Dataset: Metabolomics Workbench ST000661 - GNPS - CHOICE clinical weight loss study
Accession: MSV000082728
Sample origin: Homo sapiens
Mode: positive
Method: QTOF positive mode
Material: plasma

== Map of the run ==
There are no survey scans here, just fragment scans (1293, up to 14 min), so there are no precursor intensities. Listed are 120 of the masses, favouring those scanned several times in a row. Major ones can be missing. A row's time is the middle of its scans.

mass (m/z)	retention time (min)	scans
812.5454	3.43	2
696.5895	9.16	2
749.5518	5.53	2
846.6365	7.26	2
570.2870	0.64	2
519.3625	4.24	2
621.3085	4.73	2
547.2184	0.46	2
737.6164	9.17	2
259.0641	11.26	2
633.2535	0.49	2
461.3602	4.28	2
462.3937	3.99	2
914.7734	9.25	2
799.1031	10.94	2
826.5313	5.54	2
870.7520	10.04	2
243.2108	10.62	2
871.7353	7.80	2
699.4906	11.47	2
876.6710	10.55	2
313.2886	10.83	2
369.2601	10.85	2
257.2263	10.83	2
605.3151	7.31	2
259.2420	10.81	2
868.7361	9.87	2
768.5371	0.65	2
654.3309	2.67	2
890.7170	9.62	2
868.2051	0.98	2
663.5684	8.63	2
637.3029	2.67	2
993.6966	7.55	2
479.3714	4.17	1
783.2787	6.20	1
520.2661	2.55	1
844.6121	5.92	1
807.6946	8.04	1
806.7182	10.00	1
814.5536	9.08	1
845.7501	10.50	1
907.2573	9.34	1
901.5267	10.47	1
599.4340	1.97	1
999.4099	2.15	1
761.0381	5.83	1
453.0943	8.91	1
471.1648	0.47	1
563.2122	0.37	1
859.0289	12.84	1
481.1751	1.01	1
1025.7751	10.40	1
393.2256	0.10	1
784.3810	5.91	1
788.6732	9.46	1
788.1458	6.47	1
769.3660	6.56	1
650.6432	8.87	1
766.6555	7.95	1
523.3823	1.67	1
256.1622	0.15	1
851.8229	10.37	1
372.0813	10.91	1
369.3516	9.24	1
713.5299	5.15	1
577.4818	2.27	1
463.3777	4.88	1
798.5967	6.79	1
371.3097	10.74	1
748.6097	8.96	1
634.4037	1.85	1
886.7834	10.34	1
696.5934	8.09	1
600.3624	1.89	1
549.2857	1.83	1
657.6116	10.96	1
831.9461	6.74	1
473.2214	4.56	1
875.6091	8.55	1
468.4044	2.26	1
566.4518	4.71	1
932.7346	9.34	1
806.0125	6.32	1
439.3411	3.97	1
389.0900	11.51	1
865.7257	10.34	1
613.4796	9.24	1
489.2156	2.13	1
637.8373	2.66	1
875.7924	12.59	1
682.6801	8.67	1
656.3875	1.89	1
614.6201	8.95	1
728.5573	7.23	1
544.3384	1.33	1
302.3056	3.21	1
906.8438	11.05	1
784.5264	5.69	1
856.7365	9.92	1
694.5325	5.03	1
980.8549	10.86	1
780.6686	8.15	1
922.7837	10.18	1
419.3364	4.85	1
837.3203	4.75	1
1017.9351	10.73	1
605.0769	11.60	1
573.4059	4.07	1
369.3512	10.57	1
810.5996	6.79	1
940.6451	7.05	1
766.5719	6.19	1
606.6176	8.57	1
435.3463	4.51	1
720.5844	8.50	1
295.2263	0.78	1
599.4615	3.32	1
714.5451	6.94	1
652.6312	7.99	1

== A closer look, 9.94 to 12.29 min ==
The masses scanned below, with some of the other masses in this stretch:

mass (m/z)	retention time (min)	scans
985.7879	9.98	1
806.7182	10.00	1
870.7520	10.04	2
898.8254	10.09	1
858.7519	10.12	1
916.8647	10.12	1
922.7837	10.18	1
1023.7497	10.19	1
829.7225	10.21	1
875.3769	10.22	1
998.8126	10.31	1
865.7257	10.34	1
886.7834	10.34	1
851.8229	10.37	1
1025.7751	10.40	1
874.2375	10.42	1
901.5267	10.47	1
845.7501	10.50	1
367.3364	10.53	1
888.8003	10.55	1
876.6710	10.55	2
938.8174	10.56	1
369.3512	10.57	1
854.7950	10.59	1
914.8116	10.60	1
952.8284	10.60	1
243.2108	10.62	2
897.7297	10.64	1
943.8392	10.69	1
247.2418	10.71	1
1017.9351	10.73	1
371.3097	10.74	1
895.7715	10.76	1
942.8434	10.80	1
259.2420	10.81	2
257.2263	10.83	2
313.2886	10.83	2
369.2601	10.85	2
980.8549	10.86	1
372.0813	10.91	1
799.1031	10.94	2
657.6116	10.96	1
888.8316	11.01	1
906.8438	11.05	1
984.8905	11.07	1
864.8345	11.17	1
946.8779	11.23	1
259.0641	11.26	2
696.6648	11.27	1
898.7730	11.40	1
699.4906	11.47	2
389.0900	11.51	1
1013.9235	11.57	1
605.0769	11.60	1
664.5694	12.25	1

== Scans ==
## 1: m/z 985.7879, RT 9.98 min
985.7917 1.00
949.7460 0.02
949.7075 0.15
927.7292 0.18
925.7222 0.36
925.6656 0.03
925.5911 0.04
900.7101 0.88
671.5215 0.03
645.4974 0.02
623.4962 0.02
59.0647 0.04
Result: Tentative composition C63H105N2O6+. Another ion of the same compound would help confirm this.
Annotated peaks: 985.7917 precursor; 927.7292 C60H97NO6+•; 900.7101 C58H94NO6+

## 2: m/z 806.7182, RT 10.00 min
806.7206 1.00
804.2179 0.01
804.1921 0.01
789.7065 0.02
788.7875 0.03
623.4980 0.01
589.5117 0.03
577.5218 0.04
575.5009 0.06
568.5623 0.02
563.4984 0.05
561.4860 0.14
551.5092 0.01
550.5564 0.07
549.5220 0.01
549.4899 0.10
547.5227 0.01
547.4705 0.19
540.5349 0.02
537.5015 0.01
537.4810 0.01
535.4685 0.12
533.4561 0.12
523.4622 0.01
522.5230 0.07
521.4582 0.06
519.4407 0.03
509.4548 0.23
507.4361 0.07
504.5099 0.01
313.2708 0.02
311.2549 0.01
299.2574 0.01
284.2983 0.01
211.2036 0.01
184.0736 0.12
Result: Formula only (level 4): ion C50H96NO6+; adduct uncertain.
Annotated peaks: 806.7206 precursor; 577.5218 C37H69O4+; 575.5009 C37H67O4+; 561.4860 C36H65O4+; 550.5564 C36H72NO2+; 549.4899 C35H65O4+; 547.4705 C35H63O4+; 540.5349 C34H70NO3+; 533.4561 C34H61O4+; 522.5230 C34H68NO2+; 521.4582 C33H61O4+; 519.4407 C33H59O4+; 509.4548 C32H61O4+; 299.2574 C18H35O3+

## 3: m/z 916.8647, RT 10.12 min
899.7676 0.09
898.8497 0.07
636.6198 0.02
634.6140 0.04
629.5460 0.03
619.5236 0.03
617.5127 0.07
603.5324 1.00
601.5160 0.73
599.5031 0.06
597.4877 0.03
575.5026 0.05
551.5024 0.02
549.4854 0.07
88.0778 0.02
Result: Tentative composition C59H114NO5+.
Annotated peaks: 603.5324 C39H71O4+; 575.5026 C37H67O4+; 549.4854 C35H65O4+

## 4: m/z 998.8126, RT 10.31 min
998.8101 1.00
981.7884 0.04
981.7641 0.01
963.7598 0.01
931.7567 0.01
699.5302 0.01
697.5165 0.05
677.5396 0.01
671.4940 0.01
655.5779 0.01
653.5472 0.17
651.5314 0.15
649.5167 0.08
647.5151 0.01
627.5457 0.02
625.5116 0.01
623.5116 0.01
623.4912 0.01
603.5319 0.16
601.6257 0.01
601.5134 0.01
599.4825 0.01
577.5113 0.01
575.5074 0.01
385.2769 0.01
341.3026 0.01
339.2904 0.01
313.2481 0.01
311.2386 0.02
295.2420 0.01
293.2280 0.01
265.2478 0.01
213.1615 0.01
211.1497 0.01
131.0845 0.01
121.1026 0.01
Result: Lipid: TG 62:11 (C65H104O6, [M+NH4]+). Sum composition; the individual chains are not resolved.
Annotated peaks: 998.8101 precursor; 981.7884 C65H105O6+; 931.7567 C64H99O4+; 697.5165 C47H69O4+; 655.5779 C47H75O+; 653.5472 C43H73O4+; 651.5314 C43H71O4+; 649.5167 C43H69O4+; 603.5319 C39H71O4+; 601.6257 C42H81O+; 599.4825 C42H63O2+; 339.2904 C21H39O3+; 311.2386 C22H31O+; 295.2420 C22H31+; 293.2280 C22H29+; 131.0845 C10H11+

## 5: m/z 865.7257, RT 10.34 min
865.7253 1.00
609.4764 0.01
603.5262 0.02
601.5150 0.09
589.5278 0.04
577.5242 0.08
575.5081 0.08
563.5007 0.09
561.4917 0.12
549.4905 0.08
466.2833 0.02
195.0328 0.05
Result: Tentative composition C54H98NaO6+.

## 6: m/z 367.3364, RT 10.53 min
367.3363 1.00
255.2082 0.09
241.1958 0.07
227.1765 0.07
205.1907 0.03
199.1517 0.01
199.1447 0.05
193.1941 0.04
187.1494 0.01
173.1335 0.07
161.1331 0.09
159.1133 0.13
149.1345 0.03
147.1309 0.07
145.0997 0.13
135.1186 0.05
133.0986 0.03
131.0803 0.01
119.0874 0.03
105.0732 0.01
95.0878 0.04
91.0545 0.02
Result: Tentative composition C27H43+.

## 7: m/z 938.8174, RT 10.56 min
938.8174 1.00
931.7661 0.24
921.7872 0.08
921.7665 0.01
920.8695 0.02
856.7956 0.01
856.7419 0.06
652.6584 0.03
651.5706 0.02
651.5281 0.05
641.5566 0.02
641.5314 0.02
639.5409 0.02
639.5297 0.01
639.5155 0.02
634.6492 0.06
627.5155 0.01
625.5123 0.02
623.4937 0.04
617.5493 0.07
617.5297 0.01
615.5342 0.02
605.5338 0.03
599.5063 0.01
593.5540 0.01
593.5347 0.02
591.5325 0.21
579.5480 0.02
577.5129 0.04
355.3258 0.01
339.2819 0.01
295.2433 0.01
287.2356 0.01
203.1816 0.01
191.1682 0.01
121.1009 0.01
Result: The ion is C60H108NO6+. A better scan would help confirm this.
Annotated peaks: 938.8174 precursor; 921.7872 C60H105O6+; 856.7419 C54H98NO6+; 652.6584 C42H86NO3+; 651.5706 C44H75O3+; 634.6492 C42H84NO2+; 623.4937 C40H65NO4+•; 617.5493 C40H73O4+; 615.5342 C40H71O4+; 591.5325 C38H71O4+; 579.5480 C41H71O+; 287.2356 C20H31O+

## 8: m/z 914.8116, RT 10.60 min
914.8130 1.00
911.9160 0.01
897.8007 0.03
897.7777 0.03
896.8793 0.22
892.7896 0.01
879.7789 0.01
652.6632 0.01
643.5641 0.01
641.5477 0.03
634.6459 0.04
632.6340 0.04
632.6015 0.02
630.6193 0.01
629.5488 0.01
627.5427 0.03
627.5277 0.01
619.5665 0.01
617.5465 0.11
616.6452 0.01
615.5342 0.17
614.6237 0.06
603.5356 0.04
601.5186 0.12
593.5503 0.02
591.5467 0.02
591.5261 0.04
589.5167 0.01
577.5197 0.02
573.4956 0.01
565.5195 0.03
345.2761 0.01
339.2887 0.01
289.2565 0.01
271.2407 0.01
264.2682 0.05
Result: The ion is C58H108NO6+.
Annotated peaks: 914.8130 precursor; 641.5477 C42H73O4+; 632.6340 C42H82NO2+; 630.6193 C42H80NO2+; 629.5488 C41H73O4+; 615.5342 C40H71O4+; 614.6237 C42H80NO+; 603.5356 C39H71O4+; 601.5186 C39H69O4+; 593.5503 C38H73O4+; 589.5167 C38H69O4+; 577.5197 C37H69O4+; 565.5195 C36H69O4+; 264.2682 C18H34N+

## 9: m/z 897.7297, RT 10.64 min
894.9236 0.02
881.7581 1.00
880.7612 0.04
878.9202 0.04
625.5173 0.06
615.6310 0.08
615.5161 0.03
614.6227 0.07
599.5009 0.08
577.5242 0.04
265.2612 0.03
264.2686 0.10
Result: The ion is C55H102KO6+. Another ion of the same compound would help confirm this.

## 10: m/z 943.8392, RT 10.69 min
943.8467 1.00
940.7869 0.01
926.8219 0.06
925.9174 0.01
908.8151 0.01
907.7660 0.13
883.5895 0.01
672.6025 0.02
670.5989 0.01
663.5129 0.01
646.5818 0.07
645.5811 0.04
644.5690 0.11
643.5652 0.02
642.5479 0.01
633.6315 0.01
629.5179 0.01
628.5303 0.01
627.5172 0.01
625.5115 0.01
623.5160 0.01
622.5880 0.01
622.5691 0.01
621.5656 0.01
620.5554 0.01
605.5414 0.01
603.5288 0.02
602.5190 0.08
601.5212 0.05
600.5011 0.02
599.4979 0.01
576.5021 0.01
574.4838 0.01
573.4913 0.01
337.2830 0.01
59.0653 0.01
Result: Tentative composition C59H111N2O6+. Another ion of the same compound would help confirm this.
Annotated peaks: 943.8467 precursor; 926.8219 C59H108NO6+; 670.5989 C40H80NO6+; 642.5479 C41H72NO4+; 628.5303 C40H70NO4+; 625.5115 C36H69N2O6+; 622.5691 C43H74O2+•; 603.5288 C34H71N2O6+; 601.5212 C39H69O4+; 600.5011 C38H66NO4+; 599.4979 C34H67N2O6+; 574.4838 C36H64NO4+; 337.2830 C20H37N2O2+

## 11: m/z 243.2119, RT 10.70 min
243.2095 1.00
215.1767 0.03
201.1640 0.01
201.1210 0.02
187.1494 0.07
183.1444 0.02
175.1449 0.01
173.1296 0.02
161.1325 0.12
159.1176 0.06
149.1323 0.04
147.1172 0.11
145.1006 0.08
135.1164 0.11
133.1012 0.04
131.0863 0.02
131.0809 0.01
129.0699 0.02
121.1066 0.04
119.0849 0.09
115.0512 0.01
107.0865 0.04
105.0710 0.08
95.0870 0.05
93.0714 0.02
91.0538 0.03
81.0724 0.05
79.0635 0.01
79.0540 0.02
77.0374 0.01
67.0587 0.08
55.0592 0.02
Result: The ion is C18H27+.
Annotated peaks: 243.2095 precursor; 201.1640 C15H21+; 161.1325 C12H17+; 159.1176 C12H15+; 149.1323 C11H17+; 147.1172 C11H15+; 145.1006 C11H13+; 135.1164 C10H15+; 133.1012 C10H13+; 131.0863 C10H11+; 129.0699 C10H9+; 119.0849 C9H11+; 107.0865 C8H11+; 91.0538 C7H7+; 79.0540 C6H7+

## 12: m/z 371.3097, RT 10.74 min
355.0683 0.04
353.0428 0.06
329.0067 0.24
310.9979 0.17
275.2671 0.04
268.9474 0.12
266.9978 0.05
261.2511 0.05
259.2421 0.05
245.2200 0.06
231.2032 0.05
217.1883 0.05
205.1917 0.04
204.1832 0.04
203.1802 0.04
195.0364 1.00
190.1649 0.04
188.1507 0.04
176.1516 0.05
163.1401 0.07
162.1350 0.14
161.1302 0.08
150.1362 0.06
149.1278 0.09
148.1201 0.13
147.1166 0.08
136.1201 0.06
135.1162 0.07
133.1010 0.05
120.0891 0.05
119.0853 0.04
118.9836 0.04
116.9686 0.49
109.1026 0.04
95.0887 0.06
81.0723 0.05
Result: By mass alone: 149.1278 C6H17N2O2+, 147.1166 C11H15+, 135.1162 C10H15+. No confident formula. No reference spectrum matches.

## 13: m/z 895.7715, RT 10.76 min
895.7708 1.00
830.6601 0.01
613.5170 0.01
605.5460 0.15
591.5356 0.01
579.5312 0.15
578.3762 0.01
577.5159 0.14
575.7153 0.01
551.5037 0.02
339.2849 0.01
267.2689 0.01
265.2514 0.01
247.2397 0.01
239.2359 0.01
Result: C56H104NaO6+; most likely C56H104O6 as [M+Na]+. No structure assigned.
Annotated peaks: 895.7708 precursor; 605.5460 C37H74NaO4+; 579.5312 C35H72NaO4+; 267.2689 C18H35O+; 239.2359 C16H31O+

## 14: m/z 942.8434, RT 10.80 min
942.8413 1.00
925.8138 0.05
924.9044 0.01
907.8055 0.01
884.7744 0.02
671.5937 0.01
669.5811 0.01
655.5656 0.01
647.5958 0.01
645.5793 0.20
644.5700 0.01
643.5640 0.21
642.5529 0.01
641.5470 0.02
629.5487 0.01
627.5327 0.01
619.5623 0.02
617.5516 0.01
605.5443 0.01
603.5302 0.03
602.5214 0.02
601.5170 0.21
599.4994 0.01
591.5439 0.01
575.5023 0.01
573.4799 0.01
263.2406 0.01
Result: Level 4: C60H112NO6+.
Annotated peaks: 942.8413 precursor; 884.7744 C56H102NO6+; 655.5656 C43H75O4+; 645.5793 C42H77O4+; 643.5640 C42H75O4+; 641.5470 C42H73O4+; 629.5487 C41H73O4+; 627.5327 C41H71O4+; 601.5170 C39H69O4+; 575.5023 C37H67O4+

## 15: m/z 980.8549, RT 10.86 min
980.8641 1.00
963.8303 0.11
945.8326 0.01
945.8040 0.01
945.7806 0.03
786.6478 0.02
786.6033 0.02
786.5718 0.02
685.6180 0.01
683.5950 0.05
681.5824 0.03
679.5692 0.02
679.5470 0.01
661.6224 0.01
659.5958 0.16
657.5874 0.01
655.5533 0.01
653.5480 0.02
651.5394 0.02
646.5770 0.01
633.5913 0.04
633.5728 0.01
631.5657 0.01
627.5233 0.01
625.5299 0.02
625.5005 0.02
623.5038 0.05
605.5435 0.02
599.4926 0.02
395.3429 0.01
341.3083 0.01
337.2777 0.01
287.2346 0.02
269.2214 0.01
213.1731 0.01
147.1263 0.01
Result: Tentative composition C63H112NO6+. Likely class: Glycerolipids. The selected precursor is its M+2 isotope peak.

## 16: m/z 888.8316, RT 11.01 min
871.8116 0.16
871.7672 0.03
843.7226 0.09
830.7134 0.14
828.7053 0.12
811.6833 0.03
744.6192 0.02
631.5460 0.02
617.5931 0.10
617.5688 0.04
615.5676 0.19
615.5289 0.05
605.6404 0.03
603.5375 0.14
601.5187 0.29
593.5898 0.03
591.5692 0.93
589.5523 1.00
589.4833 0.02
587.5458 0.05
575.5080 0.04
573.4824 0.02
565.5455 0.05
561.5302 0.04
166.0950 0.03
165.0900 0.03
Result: Tentative composition C57H110NO5+.
Annotated peaks: 871.8116 C57H107O5+; 615.5676 C41H75O3+; 603.5375 C39H71O4+; 591.5692 C39H75O3+; 589.5523 C39H73O3+

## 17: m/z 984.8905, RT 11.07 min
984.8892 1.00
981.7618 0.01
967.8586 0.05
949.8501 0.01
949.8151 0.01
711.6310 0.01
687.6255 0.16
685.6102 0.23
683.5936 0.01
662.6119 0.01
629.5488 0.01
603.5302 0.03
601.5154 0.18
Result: The ion is C63H118NO6+.
Annotated peaks: 984.8892 precursor; 687.6255 C45H83O4+; 685.6102 C45H81O4+; 683.5936 C45H79O4+

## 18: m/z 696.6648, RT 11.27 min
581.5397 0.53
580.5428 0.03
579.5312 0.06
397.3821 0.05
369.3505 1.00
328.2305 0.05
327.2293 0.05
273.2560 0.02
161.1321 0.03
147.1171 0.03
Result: Level 3: CE 20:1 | C47H82O2 | [M+NH4]+. Double-bond position and branching are not determined.
Annotated peaks: 397.3821 C29H49+; 369.3505 C27H45+

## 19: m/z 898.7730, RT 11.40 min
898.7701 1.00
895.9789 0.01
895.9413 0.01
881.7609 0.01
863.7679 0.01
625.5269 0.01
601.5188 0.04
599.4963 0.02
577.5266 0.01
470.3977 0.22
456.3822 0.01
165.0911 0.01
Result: Tentative composition C57H102NO6+. The selected precursor is its M+2 isotope peak.

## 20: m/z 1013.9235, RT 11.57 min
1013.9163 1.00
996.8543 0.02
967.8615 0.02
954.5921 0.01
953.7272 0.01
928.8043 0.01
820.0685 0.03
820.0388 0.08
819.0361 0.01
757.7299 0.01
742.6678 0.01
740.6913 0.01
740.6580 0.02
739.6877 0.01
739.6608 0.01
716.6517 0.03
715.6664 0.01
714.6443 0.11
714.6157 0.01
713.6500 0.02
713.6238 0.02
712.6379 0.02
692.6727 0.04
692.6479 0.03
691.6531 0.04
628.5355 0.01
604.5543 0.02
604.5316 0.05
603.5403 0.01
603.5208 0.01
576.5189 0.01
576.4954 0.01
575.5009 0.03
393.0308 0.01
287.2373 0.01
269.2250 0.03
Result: Tentative composition C65H122NO6+. The selected precursor is its M+1 isotope peak.

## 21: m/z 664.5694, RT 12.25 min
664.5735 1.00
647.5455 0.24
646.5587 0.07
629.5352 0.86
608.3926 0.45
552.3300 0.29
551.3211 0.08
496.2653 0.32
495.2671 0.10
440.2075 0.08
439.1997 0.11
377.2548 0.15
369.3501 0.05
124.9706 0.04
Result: Neutral losses: NH3 to 647.5455, H2O + NH3 to 629.5352. No confident formula. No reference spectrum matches.

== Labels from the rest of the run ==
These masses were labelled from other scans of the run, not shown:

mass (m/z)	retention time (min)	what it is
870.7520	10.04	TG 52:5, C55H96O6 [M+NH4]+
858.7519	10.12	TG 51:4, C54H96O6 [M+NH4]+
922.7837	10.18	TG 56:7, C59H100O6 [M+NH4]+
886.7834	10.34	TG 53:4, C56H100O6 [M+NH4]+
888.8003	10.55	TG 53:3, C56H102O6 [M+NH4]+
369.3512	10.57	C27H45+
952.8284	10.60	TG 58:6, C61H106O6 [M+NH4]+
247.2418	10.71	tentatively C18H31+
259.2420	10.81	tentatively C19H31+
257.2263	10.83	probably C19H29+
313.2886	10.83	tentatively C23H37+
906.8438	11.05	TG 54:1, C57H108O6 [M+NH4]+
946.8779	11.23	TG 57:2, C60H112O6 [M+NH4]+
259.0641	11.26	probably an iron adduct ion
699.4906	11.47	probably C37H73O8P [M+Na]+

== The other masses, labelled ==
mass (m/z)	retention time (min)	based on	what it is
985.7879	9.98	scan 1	tentatively C63H105N2O6+
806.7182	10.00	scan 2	C50H96NO6+
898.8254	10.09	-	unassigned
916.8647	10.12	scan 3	tentatively C59H114NO5+
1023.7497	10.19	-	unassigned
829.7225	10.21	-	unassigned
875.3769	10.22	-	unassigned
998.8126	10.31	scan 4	TG 62:11, C65H104O6 [M+NH4]+
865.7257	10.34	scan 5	tentatively C54H98NaO6+
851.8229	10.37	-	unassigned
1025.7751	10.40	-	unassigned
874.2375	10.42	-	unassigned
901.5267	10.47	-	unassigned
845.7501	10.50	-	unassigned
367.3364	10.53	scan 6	tentatively C27H43+
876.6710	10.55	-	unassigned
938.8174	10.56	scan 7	probably C60H108NO6+
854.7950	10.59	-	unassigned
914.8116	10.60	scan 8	C58H108NO6+
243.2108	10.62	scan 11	C18H27+
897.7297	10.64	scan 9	probably C55H102KO6+
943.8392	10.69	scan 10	tentatively C59H111N2O6+
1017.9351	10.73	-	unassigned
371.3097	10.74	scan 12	unassigned
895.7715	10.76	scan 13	probably C56H104O6 [M+Na]+
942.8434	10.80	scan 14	C60H112NO6+
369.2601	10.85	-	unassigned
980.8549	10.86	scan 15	perhaps an isotope peak of C63H112NO6+
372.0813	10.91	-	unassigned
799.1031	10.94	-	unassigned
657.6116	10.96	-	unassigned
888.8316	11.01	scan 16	tentatively C57H110NO5+
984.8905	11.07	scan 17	C63H118NO6+
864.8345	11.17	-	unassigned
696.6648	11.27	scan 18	CE 20:1, C47H82O2 [M+NH4]+
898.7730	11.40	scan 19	perhaps an isotope peak of C57H102NO6+
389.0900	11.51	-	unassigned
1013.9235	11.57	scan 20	perhaps an isotope peak of C65H122NO6+
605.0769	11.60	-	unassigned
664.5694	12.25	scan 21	unassigned